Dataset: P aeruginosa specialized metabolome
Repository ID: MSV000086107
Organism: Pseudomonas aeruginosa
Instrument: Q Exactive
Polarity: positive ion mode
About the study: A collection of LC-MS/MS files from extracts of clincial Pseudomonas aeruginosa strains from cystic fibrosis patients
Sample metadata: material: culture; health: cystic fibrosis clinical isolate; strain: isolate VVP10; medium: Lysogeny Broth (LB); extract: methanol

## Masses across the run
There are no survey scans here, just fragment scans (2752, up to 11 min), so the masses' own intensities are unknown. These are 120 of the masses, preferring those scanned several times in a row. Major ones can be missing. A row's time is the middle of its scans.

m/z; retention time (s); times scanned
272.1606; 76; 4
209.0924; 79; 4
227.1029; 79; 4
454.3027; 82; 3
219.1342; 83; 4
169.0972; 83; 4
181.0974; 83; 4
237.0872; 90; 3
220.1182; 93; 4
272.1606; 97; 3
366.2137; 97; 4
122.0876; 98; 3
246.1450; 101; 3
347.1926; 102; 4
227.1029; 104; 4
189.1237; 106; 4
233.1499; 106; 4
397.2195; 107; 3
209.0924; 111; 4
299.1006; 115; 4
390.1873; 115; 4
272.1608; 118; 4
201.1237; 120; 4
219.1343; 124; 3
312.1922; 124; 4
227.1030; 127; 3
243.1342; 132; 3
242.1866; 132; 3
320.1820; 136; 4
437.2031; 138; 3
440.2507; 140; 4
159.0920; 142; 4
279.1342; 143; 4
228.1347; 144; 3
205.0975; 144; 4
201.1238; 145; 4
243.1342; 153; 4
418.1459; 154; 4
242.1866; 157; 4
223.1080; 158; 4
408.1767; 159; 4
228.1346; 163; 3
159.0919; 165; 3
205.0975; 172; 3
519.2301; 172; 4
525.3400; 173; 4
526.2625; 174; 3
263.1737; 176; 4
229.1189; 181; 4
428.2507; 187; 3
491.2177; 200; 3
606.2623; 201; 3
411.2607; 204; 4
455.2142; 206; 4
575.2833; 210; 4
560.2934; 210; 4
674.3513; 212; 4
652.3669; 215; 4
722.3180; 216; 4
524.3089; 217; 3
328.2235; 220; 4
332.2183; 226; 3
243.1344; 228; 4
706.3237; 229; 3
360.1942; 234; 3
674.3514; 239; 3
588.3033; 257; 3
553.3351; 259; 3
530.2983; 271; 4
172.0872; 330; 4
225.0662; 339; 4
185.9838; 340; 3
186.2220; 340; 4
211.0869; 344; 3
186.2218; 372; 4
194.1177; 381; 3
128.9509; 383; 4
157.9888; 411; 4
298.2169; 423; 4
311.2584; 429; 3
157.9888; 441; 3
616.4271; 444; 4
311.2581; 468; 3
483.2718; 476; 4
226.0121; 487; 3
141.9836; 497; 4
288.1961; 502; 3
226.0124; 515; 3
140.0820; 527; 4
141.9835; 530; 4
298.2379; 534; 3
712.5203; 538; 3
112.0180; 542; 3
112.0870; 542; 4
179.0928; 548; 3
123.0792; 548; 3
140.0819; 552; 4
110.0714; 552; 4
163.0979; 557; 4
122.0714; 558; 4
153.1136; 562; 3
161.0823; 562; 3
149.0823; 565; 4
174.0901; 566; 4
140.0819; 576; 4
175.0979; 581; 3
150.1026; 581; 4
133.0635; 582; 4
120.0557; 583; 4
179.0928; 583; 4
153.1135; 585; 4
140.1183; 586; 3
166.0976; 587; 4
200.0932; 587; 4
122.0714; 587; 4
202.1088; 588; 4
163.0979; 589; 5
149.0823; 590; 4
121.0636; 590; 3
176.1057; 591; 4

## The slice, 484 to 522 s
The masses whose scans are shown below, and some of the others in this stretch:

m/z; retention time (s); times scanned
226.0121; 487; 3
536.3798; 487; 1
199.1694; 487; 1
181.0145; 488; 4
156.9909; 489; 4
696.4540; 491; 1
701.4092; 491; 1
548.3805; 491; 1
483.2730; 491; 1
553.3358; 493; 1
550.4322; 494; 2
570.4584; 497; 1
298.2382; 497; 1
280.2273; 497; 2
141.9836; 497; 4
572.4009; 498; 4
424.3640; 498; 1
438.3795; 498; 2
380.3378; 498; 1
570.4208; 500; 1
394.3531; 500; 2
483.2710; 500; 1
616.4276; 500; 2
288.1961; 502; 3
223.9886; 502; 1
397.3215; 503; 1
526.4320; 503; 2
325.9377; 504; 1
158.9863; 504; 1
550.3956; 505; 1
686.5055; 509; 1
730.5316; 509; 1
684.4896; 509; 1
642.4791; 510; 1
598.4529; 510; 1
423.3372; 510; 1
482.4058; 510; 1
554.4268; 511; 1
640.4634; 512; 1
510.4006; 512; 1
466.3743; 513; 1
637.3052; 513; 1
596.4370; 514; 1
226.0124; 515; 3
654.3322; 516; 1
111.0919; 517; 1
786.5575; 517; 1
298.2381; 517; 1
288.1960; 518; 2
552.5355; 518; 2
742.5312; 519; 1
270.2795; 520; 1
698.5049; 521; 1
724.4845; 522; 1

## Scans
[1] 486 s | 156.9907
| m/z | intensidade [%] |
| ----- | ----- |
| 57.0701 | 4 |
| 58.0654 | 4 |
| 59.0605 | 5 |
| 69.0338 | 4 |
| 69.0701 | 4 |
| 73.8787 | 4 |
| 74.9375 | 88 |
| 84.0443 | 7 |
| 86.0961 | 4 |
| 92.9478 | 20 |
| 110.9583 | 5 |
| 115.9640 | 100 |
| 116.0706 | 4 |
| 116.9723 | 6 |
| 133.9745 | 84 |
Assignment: Likely inorganic or metal-containing ion. (p = 0.80)

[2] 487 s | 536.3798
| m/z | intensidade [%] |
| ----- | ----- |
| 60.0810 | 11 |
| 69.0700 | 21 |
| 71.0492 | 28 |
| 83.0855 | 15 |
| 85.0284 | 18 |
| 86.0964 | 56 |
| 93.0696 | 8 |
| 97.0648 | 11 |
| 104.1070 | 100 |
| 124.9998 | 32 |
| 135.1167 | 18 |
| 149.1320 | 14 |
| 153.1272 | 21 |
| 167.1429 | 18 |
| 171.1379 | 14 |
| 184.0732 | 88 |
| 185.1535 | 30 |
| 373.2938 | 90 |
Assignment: By mass alone: 171.1379 C10H19O2+, 167.1429 C11H19O+, 153.1272 C10H17O+, 149.1320 C11H17+, 135.1167 C10H15+, 104.1070 C5H14NO+, 97.0648 C6H9O+, 93.0696 C7H9+, 86.0964 C5H12N+, 85.0284 C4H5O2+, 83.0855 C6H11+, 71.0492 C4H7O+, 69.0700 C5H9+, 60.0810 C3H10N+.

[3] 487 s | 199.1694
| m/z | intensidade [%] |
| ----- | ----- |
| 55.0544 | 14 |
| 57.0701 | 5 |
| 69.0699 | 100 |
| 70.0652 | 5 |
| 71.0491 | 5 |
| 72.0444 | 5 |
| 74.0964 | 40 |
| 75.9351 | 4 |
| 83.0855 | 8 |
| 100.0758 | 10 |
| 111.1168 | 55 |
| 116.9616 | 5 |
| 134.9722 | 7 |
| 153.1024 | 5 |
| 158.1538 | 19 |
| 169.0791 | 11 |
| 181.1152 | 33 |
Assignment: Ion C12H23O2+, likely [M+H]+ of C12H22O2; structure open. (p = 0.93).
Annotated peaks: 111.1168 C8H15+ (C4H8O2 lost); 83.0855 C6H11+; 71.0491 C4H7O+; 69.0699 C5H9+; 57.0701 C4H9+; 55.0544 C4H7+

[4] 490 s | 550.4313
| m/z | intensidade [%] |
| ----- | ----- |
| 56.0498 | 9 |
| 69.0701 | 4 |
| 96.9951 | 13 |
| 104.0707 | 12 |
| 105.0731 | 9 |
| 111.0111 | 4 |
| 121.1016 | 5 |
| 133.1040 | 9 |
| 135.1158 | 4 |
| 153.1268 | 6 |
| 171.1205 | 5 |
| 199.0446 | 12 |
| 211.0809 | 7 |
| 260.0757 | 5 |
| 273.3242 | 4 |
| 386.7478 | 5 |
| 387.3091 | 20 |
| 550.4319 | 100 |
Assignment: By mass alone: 121.1016 C9H13+, 104.0707 C4H10NO2+, 69.0701 C5H9+, 56.0498 C3H6N+.

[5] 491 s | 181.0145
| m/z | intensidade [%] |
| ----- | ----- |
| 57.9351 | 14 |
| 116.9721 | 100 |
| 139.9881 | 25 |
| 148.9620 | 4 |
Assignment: Likely inorganic or metal-containing ion. (p = 0.80)

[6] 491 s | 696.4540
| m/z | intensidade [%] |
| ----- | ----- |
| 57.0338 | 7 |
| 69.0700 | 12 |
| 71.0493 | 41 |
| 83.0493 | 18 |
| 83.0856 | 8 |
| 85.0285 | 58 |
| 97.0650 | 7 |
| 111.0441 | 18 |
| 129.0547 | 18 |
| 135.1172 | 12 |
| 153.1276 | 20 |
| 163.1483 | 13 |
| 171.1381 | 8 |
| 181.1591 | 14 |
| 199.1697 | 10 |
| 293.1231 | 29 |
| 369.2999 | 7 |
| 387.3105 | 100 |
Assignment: Tentatively CCCCCCCCCC(CC(=O)OC(CCCCCCC)CC(=O)O)OC1OC(C)C(O)C(O)C1OC1OC(C)C(O)C(O)C1O or a related isomer (C34H62O13, [M+NH4]+). (p = 0.52).
Chance of each structure for C34H62O13 [M+NH4]+: 8% CCCCCCCCCC(CC(=O)OC(CCCCCCC)CC(=O)O)OC1OC(C)C(O)C(O)C1OC1OC(C)C(O)C(O)C1O; 5% CCCCCCCCCC(CC(=O)O)OC(=O)CC(CCCCCCC)OC1OC(C)C(O)C(O)C1OC1OC(C)C(O)C(O)C1O; 87% something else
Annotated peaks: 387.3105 C22H43O5+; 369.2999 C22H41O4+; 293.1231 C12H21O8+; 199.1697 C12H23O2+; 181.1591 C12H21O+; 171.1381 C10H19O2+; 163.1483 C12H19+; 153.1276 C10H17O+; 135.1172 C10H15+; 129.0547 C6H9O3+; 111.0441 C6H7O2+; 97.0650 C6H9O+; 85.0285 C4H5O2+; 83.0856 C6H11+; 83.0493 C5H7O+; 71.0493 C4H7O+; 69.0700 C5H9+; 57.0338 C3H5O+

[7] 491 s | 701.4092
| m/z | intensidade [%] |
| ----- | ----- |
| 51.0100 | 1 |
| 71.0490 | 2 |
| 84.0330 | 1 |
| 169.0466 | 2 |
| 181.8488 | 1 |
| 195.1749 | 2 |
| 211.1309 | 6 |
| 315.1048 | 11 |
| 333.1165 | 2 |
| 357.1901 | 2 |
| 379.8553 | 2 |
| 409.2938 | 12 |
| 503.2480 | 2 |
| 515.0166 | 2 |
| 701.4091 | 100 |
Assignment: Appears at about the same time as scan 6, and together they fit one molecule, C34H62O13, as [M+NH4]+ there and [M+Na]+ here. From this scan alone: Tentatively CCCCCCCCCC(CC(=O)O)OC(=O)CC(CCCCCCC)OC1OC(C)C(O)C(O)C1OC1OC(C)C(O)C(O)C1O or a related isomer (C34H62O13, [M+Na]+). (p = 0.52). Class: Fatty Acyls.
Chance of each structure for C34H62O13 [M+Na]+: 18% CCCCCCCCCC(CC(=O)O)OC(=O)CC(CCCCCCC)OC1OC(C)C(O)C(O)C1OC1OC(C)C(O)C(O)C1O; 3% CCCCCCCCCC(CC(=O)O)OC(=O)CC(CCCCCCC)OC1OC(C)C(O)C(O)C1(O)C1OC(C)C(O)C(O)C1O; 79% something else
Annotated peaks: 701.4091 C34H62NaO13+ (precursor); 357.1901 C18H29O7+; 333.1165 C12H22NaO9+; 315.1048 C12H20NaO8+; 211.1309 C10H20NaO3+; 195.1749 C13H23O+; 169.0466 C6H10NaO4+; 71.0490 C4H7O+

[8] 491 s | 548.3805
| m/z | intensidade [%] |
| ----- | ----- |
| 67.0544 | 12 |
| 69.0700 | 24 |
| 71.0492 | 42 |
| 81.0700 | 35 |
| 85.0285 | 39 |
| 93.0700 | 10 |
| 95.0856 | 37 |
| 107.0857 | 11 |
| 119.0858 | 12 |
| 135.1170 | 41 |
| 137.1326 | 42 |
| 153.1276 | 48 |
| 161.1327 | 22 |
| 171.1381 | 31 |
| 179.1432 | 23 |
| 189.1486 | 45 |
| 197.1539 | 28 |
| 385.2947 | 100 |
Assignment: Ion C28H54NO9+, likely [M+NH4]+ of C28H50O9; structure open. (p = 1.00).
Annotated peaks: 385.2947 C22H41O5+; 197.1539 C12H21O2+; 189.1486 C10H21O3+; 179.1432 C12H19O+; 171.1381 C10H19O2+; 161.1327 C12H17+; 153.1276 C10H17O+; 137.1326 C10H17+; 135.1170 C10H15+; 119.0858 C9H11+; 107.0857 C8H11+; 95.0856 C7H11+; 93.0700 C7H9+; 85.0285 C4H5O2+; 81.0700 C6H9+; 71.0492 C4H7O+; 69.0700 C5H9+; 67.0544 C5H7+

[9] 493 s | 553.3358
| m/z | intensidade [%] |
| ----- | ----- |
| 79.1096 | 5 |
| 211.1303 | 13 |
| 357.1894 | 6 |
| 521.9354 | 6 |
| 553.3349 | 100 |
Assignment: Elutes with scan 8, and together they fit one molecule, C28H50O9, as [M+NH4]+ there and [M+Na]+ here. That would make the ion C28H50NaO9+.
Chance of each structure for C28H50O9 [M+Na]+: 9% CCCCCCCC=CC(CC(=O)O)OC(=O)CC(CCCCCCC)OC1OC(C)C(O)C(O)C1O (in silico); 7% CCCCC=CCCCC(CC(=O)OC(CCCCCCC)CC(=O)O)OC1OC(C)C(O)C(O)C1O; 84% something else
Annotated peaks: 553.3349 C28H50NaO9+ (precursor); 357.1894 C16H30NaO7+; 211.1303 C10H20NaO3+

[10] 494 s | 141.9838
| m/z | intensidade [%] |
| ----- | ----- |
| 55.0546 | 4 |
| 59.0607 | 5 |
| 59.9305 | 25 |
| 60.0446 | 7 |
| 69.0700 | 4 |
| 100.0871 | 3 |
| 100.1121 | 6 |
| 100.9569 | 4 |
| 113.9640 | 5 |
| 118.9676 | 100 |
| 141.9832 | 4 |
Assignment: Likely inorganic or metal-containing ion. This scan alone may not settle the call. (p = 0.78)

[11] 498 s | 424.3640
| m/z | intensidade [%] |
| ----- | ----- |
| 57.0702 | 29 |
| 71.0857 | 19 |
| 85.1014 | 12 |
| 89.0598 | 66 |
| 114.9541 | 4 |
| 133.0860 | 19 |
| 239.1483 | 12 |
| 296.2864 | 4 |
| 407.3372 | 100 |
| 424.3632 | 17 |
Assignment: [M+NH4]+ of C22H46O6; probably Laureth-5, CCCCCCCCCCCCOCCOCCOCCOCCOCCO or a near isomer. (p = 0.75).
Annotated peaks: 424.3632 C22H50NO6+ (precursor); 407.3372 C22H47O6+ (NH3 lost); 239.1483 C10H23O6+; 85.1014 C6H13+; 71.0857 C5H11+; 57.0702 C4H9+

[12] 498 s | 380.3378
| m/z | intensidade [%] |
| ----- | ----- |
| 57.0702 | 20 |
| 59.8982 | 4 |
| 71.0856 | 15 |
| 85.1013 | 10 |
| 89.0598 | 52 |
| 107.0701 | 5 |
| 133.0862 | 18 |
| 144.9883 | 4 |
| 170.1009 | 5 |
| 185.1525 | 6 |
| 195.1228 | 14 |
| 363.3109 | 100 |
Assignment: [M+NH4]+ of C20H42O5; probably 3,6,9,12-Tetraoxatetracosan-1-ol, CCCCCCCCCCCCOCCOCCOCCOCCO or a near isomer. (p = 0.77). Class: Organooxygen compounds.
Annotated peaks: 363.3109 C20H43O5+ (NH3 lost); 195.1228 C8H19O5+; 107.0701 C4H11O3+; 85.1013 C6H13+; 71.0856 C5H11+; 57.0702 C4H9+

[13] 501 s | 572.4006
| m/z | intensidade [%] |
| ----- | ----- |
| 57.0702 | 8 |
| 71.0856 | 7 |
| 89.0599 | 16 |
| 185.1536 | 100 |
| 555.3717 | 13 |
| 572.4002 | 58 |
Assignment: Likely CCCCCCCCC(=O)OCCOCCOCCOCCOCCOCCOCCOCCOCCO (C27H54O11, [M+NH4]+). (p = 0.70).
Chance of each structure for C27H54O11 [M+NH4]+: 70% CCCCCCCCC(=O)OCCOCCOCCOCCOCCOCCOCCOCCOCCO; 30% something else
Annotated peaks: 572.4002 C27H58NO11+ (precursor); 185.1536 C11H21O2+; 89.0599 C4H9O2+; 71.0856 C5H11+; 57.0702 C4H9+

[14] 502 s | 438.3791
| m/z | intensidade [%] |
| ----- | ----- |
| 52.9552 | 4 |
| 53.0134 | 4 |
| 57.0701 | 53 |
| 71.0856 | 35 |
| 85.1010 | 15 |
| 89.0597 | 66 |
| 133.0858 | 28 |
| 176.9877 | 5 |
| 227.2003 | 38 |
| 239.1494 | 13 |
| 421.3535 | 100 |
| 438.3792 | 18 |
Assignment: Ion C23H52NO6+, likely [M+NH4]+ of C23H48O6; structure open. (p = 0.94).
Annotated peaks: 438.3792 C23H52NO6+ (precursor); 421.3535 C23H49O6+ (NH3 lost); 239.1494 C10H23O6+; 227.2003 C14H27O2+; 85.1010 C6H13+; 71.0856 C5H11+; 57.0701 C4H9+

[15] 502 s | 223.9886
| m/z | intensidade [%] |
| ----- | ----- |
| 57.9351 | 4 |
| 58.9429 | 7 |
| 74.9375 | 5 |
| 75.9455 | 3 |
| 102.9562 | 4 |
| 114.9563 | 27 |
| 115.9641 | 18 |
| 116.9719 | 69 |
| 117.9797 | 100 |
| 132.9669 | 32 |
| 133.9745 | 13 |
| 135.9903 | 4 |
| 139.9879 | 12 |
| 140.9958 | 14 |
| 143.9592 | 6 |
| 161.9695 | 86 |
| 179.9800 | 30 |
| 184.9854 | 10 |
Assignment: Likely inorganic or metal-containing ion. (p = 0.80)

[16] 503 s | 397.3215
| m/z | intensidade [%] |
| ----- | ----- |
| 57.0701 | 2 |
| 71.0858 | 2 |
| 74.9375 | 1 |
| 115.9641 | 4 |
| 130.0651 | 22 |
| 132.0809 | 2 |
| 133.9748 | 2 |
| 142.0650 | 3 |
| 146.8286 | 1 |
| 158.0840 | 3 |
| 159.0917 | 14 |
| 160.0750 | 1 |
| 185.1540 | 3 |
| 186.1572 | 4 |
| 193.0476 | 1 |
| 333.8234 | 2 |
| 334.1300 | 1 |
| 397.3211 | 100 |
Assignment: Ion C26H41N2O+, likely [M+H]+ of C26H40N2O; structure open. (p = 0.79).
Chance of each structure for C26H40N2O [M+H]+: 14% CCCCCCCCCCCCCCCC(=O)NCc1ccnc2ccccc12 (in silico); 86% something else
Annotated peaks: 397.3211 C26H41N2O+ (precursor); 160.0750 C10H10NO+; 159.0917 C10H11N2+; 158.0840 C10H10N2+•; 142.0650 C10H8N+; 132.0809 C9H10N+; 130.0651 C9H8N+; 71.0858 C5H11+; 57.0701 C4H9+

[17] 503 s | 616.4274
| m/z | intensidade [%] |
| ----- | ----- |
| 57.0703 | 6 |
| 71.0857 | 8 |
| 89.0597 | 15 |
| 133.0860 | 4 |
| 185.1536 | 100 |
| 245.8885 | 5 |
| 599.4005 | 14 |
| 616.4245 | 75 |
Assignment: [M+NH4]+ of C29H58O12; best candidate, uncertain: CCCCCCCCC(=O)OCCOCCOCCOCCOCCOCCOCCOCCOCCOCCO. (p = 0.69). Class: Fatty Acyls.
Chance of each structure for C29H58O12 [M+NH4]+: 69% CCCCCCCCC(=O)OCCOCCOCCOCCOCCOCCOCCOCCOCCOCCO; 31% something else
Annotated peaks: 616.4245 C29H62NO12+ (precursor); 599.4005 C29H59O12+ (NH3 lost); 185.1536 C11H21O2+; 133.0860 C6H13O3+; 89.0597 C4H9O2+; 71.0857 C5H11+; 57.0703 C4H9+

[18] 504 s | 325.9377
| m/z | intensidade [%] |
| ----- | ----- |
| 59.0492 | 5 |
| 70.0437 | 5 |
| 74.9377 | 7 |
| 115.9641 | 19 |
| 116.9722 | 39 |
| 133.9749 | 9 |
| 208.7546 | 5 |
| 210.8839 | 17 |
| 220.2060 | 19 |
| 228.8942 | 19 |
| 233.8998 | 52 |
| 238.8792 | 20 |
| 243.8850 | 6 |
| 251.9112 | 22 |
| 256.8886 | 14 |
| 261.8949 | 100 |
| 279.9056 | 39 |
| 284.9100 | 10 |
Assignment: Likely inorganic or metal-containing ion. (p = 0.80)

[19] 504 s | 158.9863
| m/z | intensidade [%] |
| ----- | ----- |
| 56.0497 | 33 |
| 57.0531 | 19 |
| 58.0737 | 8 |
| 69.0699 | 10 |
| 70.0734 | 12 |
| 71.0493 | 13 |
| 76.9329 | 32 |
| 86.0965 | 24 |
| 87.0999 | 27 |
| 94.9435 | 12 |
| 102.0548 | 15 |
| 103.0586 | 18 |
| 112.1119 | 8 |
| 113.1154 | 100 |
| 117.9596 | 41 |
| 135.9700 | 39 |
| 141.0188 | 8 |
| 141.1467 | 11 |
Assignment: Likely inorganic or metal-containing ion. This scan alone may not settle the call. (p = 0.78)

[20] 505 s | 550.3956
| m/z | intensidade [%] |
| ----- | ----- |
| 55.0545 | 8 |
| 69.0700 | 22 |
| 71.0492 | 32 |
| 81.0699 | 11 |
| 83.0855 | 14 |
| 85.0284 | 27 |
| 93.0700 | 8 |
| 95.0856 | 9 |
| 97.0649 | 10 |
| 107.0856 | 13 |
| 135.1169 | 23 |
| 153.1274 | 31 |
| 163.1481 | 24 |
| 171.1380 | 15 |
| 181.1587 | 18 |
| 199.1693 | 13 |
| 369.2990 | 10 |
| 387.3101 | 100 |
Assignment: Tentatively CCCCCCCCCC(CC(=O)OC(CCCCCCC)CC(=O)O)OC1OC(C)C(O)C(O)C1O or a related isomer (C28H52O9, [M+NH4]+). (p = 0.52). Class: Fatty Acyls.
Chance of each structure for C28H52O9 [M+NH4]+: 14% CCCCCCCCCC(CC(=O)OC(CCCCCCC)CC(=O)O)OC1OC(C)C(O)C(O)C1O; 5% CCCCCCCCCC(CC(=O)O)OC(=O)CC(CCCCCCC)OC1OC(C)C(O)C(O)C1O; 81% something else
Annotated peaks: 387.3101 C22H43O5+; 369.2990 C22H41O4+; 199.1693 C12H23O2+; 181.1587 C12H21O+; 171.1380 C10H19O2+; 163.1481 C12H19+; 153.1274 C10H17O+; 135.1169 C10H15+; 107.0856 C8H11+; 97.0649 C6H9O+; 95.0856 C7H11+; 93.0700 C7H9+; 85.0284 C4H5O2+; 83.0855 C6H11+; 81.0699 C6H9+; 71.0492 C4H7O+; 69.0700 C5H9+; 55.0545 C4H7+

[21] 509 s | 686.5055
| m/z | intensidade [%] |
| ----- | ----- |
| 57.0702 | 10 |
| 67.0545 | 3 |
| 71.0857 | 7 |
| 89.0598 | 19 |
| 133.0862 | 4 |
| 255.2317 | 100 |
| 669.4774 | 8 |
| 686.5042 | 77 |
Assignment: Tentatively CCCCCCCCCCCCCC(=O)OCCOCCOCCOCCOCCOCCOCCOCCOCCOCCO or a related isomer (C34H68O12, [M+NH4]+). (p = 0.59).
Annotated peaks: 686.5042 C34H72NO12+ (precursor); 669.4774 C34H69O12+ (NH3 lost); 255.2317 C16H31O2+; 133.0862 C6H13O3+; 89.0598 C4H9O2+; 71.0857 C5H11+; 57.0702 C4H9+

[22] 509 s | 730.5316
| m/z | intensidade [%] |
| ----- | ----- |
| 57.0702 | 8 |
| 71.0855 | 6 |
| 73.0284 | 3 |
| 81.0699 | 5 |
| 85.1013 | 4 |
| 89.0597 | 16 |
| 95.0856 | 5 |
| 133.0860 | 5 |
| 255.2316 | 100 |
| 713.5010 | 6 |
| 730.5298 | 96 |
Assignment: [M+NH4]+ of C36H72O13; probably CCCCCCCCCCCCCC(=O)OCCOCCOCCOCCOCCOCCOCCOCCOCCOCCOCCO or a near isomer. (p = 0.71).
Annotated peaks: 730.5298 C36H76NO13+ (precursor); 255.2316 C16H31O2+; 133.0860 C6H13O3+; 95.0856 C7H11+; 89.0597 C4H9O2+; 81.0699 C6H9+; 71.0855 C5H11+; 57.0702 C4H9+

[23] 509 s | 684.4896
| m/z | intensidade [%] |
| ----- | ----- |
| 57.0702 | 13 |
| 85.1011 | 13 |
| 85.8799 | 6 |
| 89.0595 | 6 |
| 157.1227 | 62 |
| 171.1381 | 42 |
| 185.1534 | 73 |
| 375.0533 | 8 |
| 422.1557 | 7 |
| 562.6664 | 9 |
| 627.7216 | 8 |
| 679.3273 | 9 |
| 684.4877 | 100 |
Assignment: Candidate ion formulas, none certain: C34H70NO12+ 0.57. Under C34H70NO12+: assigned ions: 185.1534 C11H21O2+, 171.1381 C10H19O2+, 157.1227 C9H17O2+, 89.0595 C4H9O2+, 85.1011 C6H13+, 57.0702 C4H9+.

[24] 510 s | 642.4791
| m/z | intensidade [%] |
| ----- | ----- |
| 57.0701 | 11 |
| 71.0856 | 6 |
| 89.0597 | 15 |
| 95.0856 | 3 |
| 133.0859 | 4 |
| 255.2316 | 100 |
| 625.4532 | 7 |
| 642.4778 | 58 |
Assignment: [M+NH4]+ of C32H64O11; probably CCCCCCCCCCCCCC(=O)OCCOCCOCCOCCOCCOCCOCCOCCOCCO or a near isomer. (p = 0.72).
Annotated peaks: 642.4778 C32H68NO11+ (precursor); 625.4532 C32H65O11+ (NH3 lost); 255.2316 C16H31O2+; 133.0859 C6H13O3+; 89.0597 C4H9O2+; 71.0856 C5H11+; 57.0701 C4H9+

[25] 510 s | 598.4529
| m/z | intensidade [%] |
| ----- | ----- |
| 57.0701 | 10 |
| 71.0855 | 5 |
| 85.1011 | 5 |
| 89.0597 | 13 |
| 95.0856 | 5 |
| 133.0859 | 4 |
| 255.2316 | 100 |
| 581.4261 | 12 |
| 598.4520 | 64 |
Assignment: [M+NH4]+ of C30H60O10; probably CCCCCCCCCCCCCC(=O)OCCOCCOCCOCCOCCOCCOCCOCCO or a near isomer. (p = 0.75). Class: Fatty Acyls.
Annotated peaks: 598.4520 C30H64NO10+ (precursor); 581.4261 C30H61O10+ (NH3 lost); 255.2316 C16H31O2+; 133.0859 C6H13O3+; 95.0856 C7H11+; 89.0597 C4H9O2+; 85.1011 C6H13+; 71.0855 C5H11+; 57.0701 C4H9+

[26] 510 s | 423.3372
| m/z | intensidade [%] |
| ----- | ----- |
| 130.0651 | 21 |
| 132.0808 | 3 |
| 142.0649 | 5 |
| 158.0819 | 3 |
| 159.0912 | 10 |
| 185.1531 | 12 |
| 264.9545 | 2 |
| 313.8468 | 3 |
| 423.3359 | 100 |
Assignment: Ion formula C28H43N2O+; adduct and structure open. (p = 0.95).
Annotated peaks: 423.3359 C28H43N2O+ (precursor); 159.0912 C10H11N2+; 142.0649 C10H8N+; 132.0808 C9H10N+; 130.0651 C9H8N+

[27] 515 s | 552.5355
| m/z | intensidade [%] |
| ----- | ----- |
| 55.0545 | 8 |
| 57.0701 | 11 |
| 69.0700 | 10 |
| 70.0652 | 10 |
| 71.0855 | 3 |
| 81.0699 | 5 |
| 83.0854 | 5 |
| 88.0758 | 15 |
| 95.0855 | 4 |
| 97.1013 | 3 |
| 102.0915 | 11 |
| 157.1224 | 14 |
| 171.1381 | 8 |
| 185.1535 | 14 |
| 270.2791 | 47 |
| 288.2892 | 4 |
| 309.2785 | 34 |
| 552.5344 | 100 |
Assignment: Tentative composition C35H70NO3+. (p = 0.80).
Annotated peaks: 552.5344 C35H70NO3+ (precursor); 309.2785 C20H37O2+; 288.2892 C17H38NO2+; 270.2791 C17H36NO+; 185.1535 C11H21O2+; 171.1381 C10H19O2+; 157.1224 C9H17O2+; 102.0915 C5H12NO+; 97.1013 C7H13+; 95.0855 C7H11+; 88.0758 C4H10NO+; 83.0854 C6H11+; 81.0699 C6H9+; 71.0855 C5H11+; 70.0652 C4H8N+; 69.0700 C5H9+; 57.0701 C4H9+; 55.0545 C4H7+

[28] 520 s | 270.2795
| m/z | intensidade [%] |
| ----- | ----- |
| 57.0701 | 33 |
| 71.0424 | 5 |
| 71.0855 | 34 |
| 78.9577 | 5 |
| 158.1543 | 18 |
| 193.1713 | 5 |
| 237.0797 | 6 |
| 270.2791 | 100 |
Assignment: Ion formula C17H36NO+; adduct and structure open. Possibly formed in the source. (p = 1.00).
Annotated peaks: 270.2791 C17H36NO+ (precursor); 158.1543 C9H20NO+; 71.0855 C5H11+; 57.0701 C4H9+

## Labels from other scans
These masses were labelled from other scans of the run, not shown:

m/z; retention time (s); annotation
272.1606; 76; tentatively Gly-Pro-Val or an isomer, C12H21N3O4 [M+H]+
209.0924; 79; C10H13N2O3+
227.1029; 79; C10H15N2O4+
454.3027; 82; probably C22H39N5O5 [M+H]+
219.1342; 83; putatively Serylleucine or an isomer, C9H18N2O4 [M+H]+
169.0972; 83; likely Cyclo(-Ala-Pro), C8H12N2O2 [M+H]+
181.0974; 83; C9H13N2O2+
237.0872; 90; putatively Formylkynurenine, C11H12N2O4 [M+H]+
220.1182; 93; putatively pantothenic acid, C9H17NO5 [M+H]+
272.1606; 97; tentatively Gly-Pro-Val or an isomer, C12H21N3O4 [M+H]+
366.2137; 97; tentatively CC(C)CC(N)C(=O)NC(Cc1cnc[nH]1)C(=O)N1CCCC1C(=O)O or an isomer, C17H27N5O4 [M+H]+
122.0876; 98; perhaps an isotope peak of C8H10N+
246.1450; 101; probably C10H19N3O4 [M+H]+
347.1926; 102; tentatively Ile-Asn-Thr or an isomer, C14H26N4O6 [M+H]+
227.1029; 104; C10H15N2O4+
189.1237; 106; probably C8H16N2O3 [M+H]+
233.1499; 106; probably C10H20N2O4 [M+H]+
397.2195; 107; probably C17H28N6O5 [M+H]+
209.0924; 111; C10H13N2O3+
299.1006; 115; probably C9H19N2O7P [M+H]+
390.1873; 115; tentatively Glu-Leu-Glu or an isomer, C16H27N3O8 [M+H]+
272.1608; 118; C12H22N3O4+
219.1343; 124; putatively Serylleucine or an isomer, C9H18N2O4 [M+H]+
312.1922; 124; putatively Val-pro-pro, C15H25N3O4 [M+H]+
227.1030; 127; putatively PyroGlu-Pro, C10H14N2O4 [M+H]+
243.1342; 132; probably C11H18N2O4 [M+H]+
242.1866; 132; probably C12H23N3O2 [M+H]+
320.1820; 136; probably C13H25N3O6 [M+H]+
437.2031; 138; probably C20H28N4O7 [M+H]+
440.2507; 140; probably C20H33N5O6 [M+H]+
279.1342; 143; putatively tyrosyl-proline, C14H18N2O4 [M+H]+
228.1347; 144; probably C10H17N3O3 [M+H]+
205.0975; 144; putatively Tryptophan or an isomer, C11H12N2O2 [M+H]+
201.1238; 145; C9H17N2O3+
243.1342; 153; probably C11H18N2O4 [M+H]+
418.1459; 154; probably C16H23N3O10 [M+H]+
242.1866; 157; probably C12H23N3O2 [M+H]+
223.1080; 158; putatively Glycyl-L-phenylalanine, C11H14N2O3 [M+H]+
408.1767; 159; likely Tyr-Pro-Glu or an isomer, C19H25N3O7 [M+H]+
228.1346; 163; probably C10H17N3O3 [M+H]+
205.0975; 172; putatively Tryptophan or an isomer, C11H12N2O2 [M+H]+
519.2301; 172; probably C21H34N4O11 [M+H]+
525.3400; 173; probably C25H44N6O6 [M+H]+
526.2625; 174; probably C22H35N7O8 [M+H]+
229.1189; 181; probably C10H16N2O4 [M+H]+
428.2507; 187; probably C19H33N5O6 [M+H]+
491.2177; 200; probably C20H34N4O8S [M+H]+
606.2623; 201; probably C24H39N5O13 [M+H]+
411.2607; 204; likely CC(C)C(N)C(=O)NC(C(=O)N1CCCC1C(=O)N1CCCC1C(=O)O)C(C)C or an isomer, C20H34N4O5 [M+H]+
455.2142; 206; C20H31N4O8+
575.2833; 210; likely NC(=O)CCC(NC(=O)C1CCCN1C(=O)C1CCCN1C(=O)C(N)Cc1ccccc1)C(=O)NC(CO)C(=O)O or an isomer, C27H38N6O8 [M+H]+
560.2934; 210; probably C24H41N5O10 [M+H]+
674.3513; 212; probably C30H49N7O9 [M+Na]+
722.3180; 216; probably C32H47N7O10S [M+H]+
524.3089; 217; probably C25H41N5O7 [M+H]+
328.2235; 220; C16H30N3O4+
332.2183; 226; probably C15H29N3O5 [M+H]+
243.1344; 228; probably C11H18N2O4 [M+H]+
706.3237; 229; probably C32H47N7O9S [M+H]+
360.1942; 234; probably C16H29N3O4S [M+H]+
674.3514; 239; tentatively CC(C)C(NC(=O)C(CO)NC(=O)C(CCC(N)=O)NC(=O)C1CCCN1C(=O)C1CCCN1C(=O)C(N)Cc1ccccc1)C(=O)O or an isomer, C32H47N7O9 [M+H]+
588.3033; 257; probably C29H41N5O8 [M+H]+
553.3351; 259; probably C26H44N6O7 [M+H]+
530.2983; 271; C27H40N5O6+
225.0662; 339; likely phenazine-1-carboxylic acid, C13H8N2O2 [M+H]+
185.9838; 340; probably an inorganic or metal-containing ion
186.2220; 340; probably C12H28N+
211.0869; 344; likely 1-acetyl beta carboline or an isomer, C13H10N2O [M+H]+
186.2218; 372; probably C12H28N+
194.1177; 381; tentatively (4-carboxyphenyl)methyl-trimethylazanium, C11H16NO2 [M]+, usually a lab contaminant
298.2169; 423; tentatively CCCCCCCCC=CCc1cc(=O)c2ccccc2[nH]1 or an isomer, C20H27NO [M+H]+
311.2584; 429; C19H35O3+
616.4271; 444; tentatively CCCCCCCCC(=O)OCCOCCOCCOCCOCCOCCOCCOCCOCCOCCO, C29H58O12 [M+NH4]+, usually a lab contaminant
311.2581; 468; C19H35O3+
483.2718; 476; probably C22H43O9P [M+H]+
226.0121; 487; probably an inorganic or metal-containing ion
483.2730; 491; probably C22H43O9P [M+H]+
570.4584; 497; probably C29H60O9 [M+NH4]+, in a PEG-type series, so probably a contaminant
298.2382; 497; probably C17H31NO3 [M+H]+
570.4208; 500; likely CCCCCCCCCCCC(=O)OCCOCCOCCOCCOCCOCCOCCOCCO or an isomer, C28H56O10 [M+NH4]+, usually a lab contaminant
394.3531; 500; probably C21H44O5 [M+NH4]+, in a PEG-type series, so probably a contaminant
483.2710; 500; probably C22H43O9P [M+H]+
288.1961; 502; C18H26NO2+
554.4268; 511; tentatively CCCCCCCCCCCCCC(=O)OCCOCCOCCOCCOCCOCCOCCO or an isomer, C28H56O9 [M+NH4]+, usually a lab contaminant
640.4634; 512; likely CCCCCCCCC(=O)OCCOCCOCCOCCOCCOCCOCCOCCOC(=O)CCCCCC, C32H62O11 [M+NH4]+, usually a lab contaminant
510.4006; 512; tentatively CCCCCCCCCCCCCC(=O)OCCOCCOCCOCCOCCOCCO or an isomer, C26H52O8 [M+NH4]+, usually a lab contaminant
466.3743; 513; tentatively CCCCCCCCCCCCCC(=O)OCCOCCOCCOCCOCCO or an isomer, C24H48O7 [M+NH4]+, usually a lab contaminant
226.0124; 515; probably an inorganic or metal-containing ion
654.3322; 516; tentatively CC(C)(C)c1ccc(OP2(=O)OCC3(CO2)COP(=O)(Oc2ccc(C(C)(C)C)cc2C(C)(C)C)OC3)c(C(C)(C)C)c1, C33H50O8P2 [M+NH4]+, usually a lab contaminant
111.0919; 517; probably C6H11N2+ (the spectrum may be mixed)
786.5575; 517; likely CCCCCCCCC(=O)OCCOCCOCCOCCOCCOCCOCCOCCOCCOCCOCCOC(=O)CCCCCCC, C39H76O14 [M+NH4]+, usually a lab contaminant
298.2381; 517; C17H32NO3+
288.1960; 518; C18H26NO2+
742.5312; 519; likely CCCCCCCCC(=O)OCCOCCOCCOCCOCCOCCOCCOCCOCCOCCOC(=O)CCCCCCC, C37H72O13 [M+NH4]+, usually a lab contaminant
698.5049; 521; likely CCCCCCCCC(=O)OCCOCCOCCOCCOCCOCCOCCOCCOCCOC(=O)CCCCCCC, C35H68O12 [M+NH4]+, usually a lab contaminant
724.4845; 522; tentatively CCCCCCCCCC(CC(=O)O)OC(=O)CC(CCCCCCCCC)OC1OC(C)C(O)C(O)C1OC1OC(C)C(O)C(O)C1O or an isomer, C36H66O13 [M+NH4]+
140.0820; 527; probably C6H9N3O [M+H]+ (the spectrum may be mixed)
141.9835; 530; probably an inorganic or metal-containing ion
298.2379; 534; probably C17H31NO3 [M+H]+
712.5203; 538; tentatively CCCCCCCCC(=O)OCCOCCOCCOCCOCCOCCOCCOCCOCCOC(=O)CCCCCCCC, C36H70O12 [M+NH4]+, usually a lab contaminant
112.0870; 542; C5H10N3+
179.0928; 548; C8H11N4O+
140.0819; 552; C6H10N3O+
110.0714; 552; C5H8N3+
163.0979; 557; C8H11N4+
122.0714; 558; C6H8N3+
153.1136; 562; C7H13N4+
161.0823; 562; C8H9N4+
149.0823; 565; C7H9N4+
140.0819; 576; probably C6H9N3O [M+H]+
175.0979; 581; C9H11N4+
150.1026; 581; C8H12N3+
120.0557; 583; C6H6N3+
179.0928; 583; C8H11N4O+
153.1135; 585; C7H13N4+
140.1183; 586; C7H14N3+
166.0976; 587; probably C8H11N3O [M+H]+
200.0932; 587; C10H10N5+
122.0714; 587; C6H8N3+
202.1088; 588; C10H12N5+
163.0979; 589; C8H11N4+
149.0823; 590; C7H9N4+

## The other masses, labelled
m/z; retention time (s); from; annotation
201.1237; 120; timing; probably [M+H-H2O]+ of the molecule that gives 219.1343 (putatively Serylleucine or an isomer)
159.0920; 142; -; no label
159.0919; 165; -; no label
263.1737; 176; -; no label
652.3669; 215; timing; probably [M+H]+ of the molecule that gives 674.3513 (C30H49N7O9)
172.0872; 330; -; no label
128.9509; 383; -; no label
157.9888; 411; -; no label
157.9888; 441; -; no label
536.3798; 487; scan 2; no label
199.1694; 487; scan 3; probably C12H22O2 [M+H]+
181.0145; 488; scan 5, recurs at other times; probably an inorganic or metal-containing ion (perhaps background, or a peak's tail)
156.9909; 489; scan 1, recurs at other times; probably an inorganic or metal-containing ion (perhaps background, or a peak's tail)
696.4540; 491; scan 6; tentatively CCCCCCCCCC(CC(=O)OC(CCCCCCC)CC(=O)O)OC1OC(C)C(O)C(O)C1OC1OC(C)C(O)C(O)C1O or an isomer, C34H62O13 [M+NH4]+
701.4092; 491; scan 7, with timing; tentatively CCCCCCCCCC(CC(=O)O)OC(=O)CC(CCCCCCC)OC1OC(C)C(O)C(O)C1OC1OC(C)C(O)C(O)C1O or an isomer, C34H62O13 [M+Na]+, though it may just be [M+Na]+ of the molecule that gives 696.4540 (C34H62O13)
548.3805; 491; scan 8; probably C28H50O9 [M+NH4]+
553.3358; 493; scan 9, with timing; probably [M+Na]+ of the molecule that gives 548.3805 (C28H50O9)
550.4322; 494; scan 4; no label
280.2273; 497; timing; probably [M+H-H2O]+ of the molecule that gives 298.2382 (C17H31NO3)
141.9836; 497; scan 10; probably an inorganic or metal-containing ion
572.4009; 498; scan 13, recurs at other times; likely CCCCCCCCC(=O)OCCOCCOCCOCCOCCOCCOCCOCCOCCO, C27H54O11 [M+NH4]+, usually a lab contaminant (perhaps background, or a peak's tail)
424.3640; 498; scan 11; likely Laureth-5 or an isomer, C22H46O6 [M+NH4]+, usually a lab contaminant
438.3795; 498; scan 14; probably C23H48O6 [M+NH4]+, in a PEG-type series, so probably a contaminant
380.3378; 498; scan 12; likely 3,6,9,12-Tetraoxatetracosan-1-ol or an isomer, C20H42O5 [M+NH4]+, usually a lab contaminant
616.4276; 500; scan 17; tentatively CCCCCCCCC(=O)OCCOCCOCCOCCOCCOCCOCCOCCOCCOCCO, C29H58O12 [M+NH4]+, usually a lab contaminant
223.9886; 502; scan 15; probably an inorganic or metal-containing ion
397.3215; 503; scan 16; probably C26H40N2O [M+H]+
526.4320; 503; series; likely an ethoxylated polymer, in a series with steps of C2H4O
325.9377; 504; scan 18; probably an inorganic or metal-containing ion
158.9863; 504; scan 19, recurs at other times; probably an inorganic or metal-containing ion (perhaps background, or a peak's tail)
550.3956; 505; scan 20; tentatively CCCCCCCCCC(CC(=O)OC(CCCCCCC)CC(=O)O)OC1OC(C)C(O)C(O)C1O or an isomer, C28H52O9 [M+NH4]+
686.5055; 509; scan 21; tentatively CCCCCCCCCCCCCC(=O)OCCOCCOCCOCCOCCOCCOCCOCCOCCOCCO or an isomer, C34H68O12 [M+NH4]+, usually a lab contaminant
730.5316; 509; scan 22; likely CCCCCCCCCCCCCC(=O)OCCOCCOCCOCCOCCOCCOCCOCCOCCOCCOCCO or an isomer, C36H72O13 [M+NH4]+, usually a lab contaminant
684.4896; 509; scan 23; no label
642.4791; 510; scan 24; likely CCCCCCCCCCCCCC(=O)OCCOCCOCCOCCOCCOCCOCCOCCOCCO or an isomer, C32H64O11 [M+NH4]+, usually a lab contaminant
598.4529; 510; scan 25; likely CCCCCCCCCCCCCC(=O)OCCOCCOCCOCCOCCOCCOCCOCCO or an isomer, C30H60O10 [M+NH4]+, usually a lab contaminant
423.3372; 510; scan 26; C28H43N2O+
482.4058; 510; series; likely an ethoxylated polymer, in a series with steps of C2H4O
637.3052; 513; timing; probably [M+H]+ of the molecule that gives 654.3322 (C33H50O8P2), usually a lab contaminant
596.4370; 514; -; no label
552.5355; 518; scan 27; tentatively C35H70NO3+
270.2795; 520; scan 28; C17H36NO+
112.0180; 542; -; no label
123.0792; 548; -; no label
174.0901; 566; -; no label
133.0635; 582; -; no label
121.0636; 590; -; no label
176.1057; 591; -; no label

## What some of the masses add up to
- At 124 s, 2 masses probably come from one molecule, putatively Serylleucine or an isomer (C9H18N2O4): 219.1343 [M+H]+ and 201.1237 [M+H-H2O]+.
- At 212 s, 2 masses probably come from one molecule, C30H49N7O9: 674.3513 [M+Na]+ and 652.3669 [M+H]+.
- At 491 s, 2 masses probably come from one molecule, C28H50O9: 548.3805 [M+NH4]+ and 553.3358 [M+Na]+.
- At 497 s, 2 masses probably come from one molecule, C17H31NO3: 298.2382 [M+H]+ and 280.2273 [M+H-H2O]+.
- At 516 s, 2 masses probably come from one molecule, tentatively CC(C)(C)c1ccc(OP2(=O)OCC3(CO2)COP(=O)(Oc2ccc(C(C)(C)C)cc2C(C)(C)C)OC3)c(C(C)(C)C)c1 (C33H50O8P2), usually a lab contaminant: 654.3322 [M+NH4]+ and 637.3052 [M+H]+.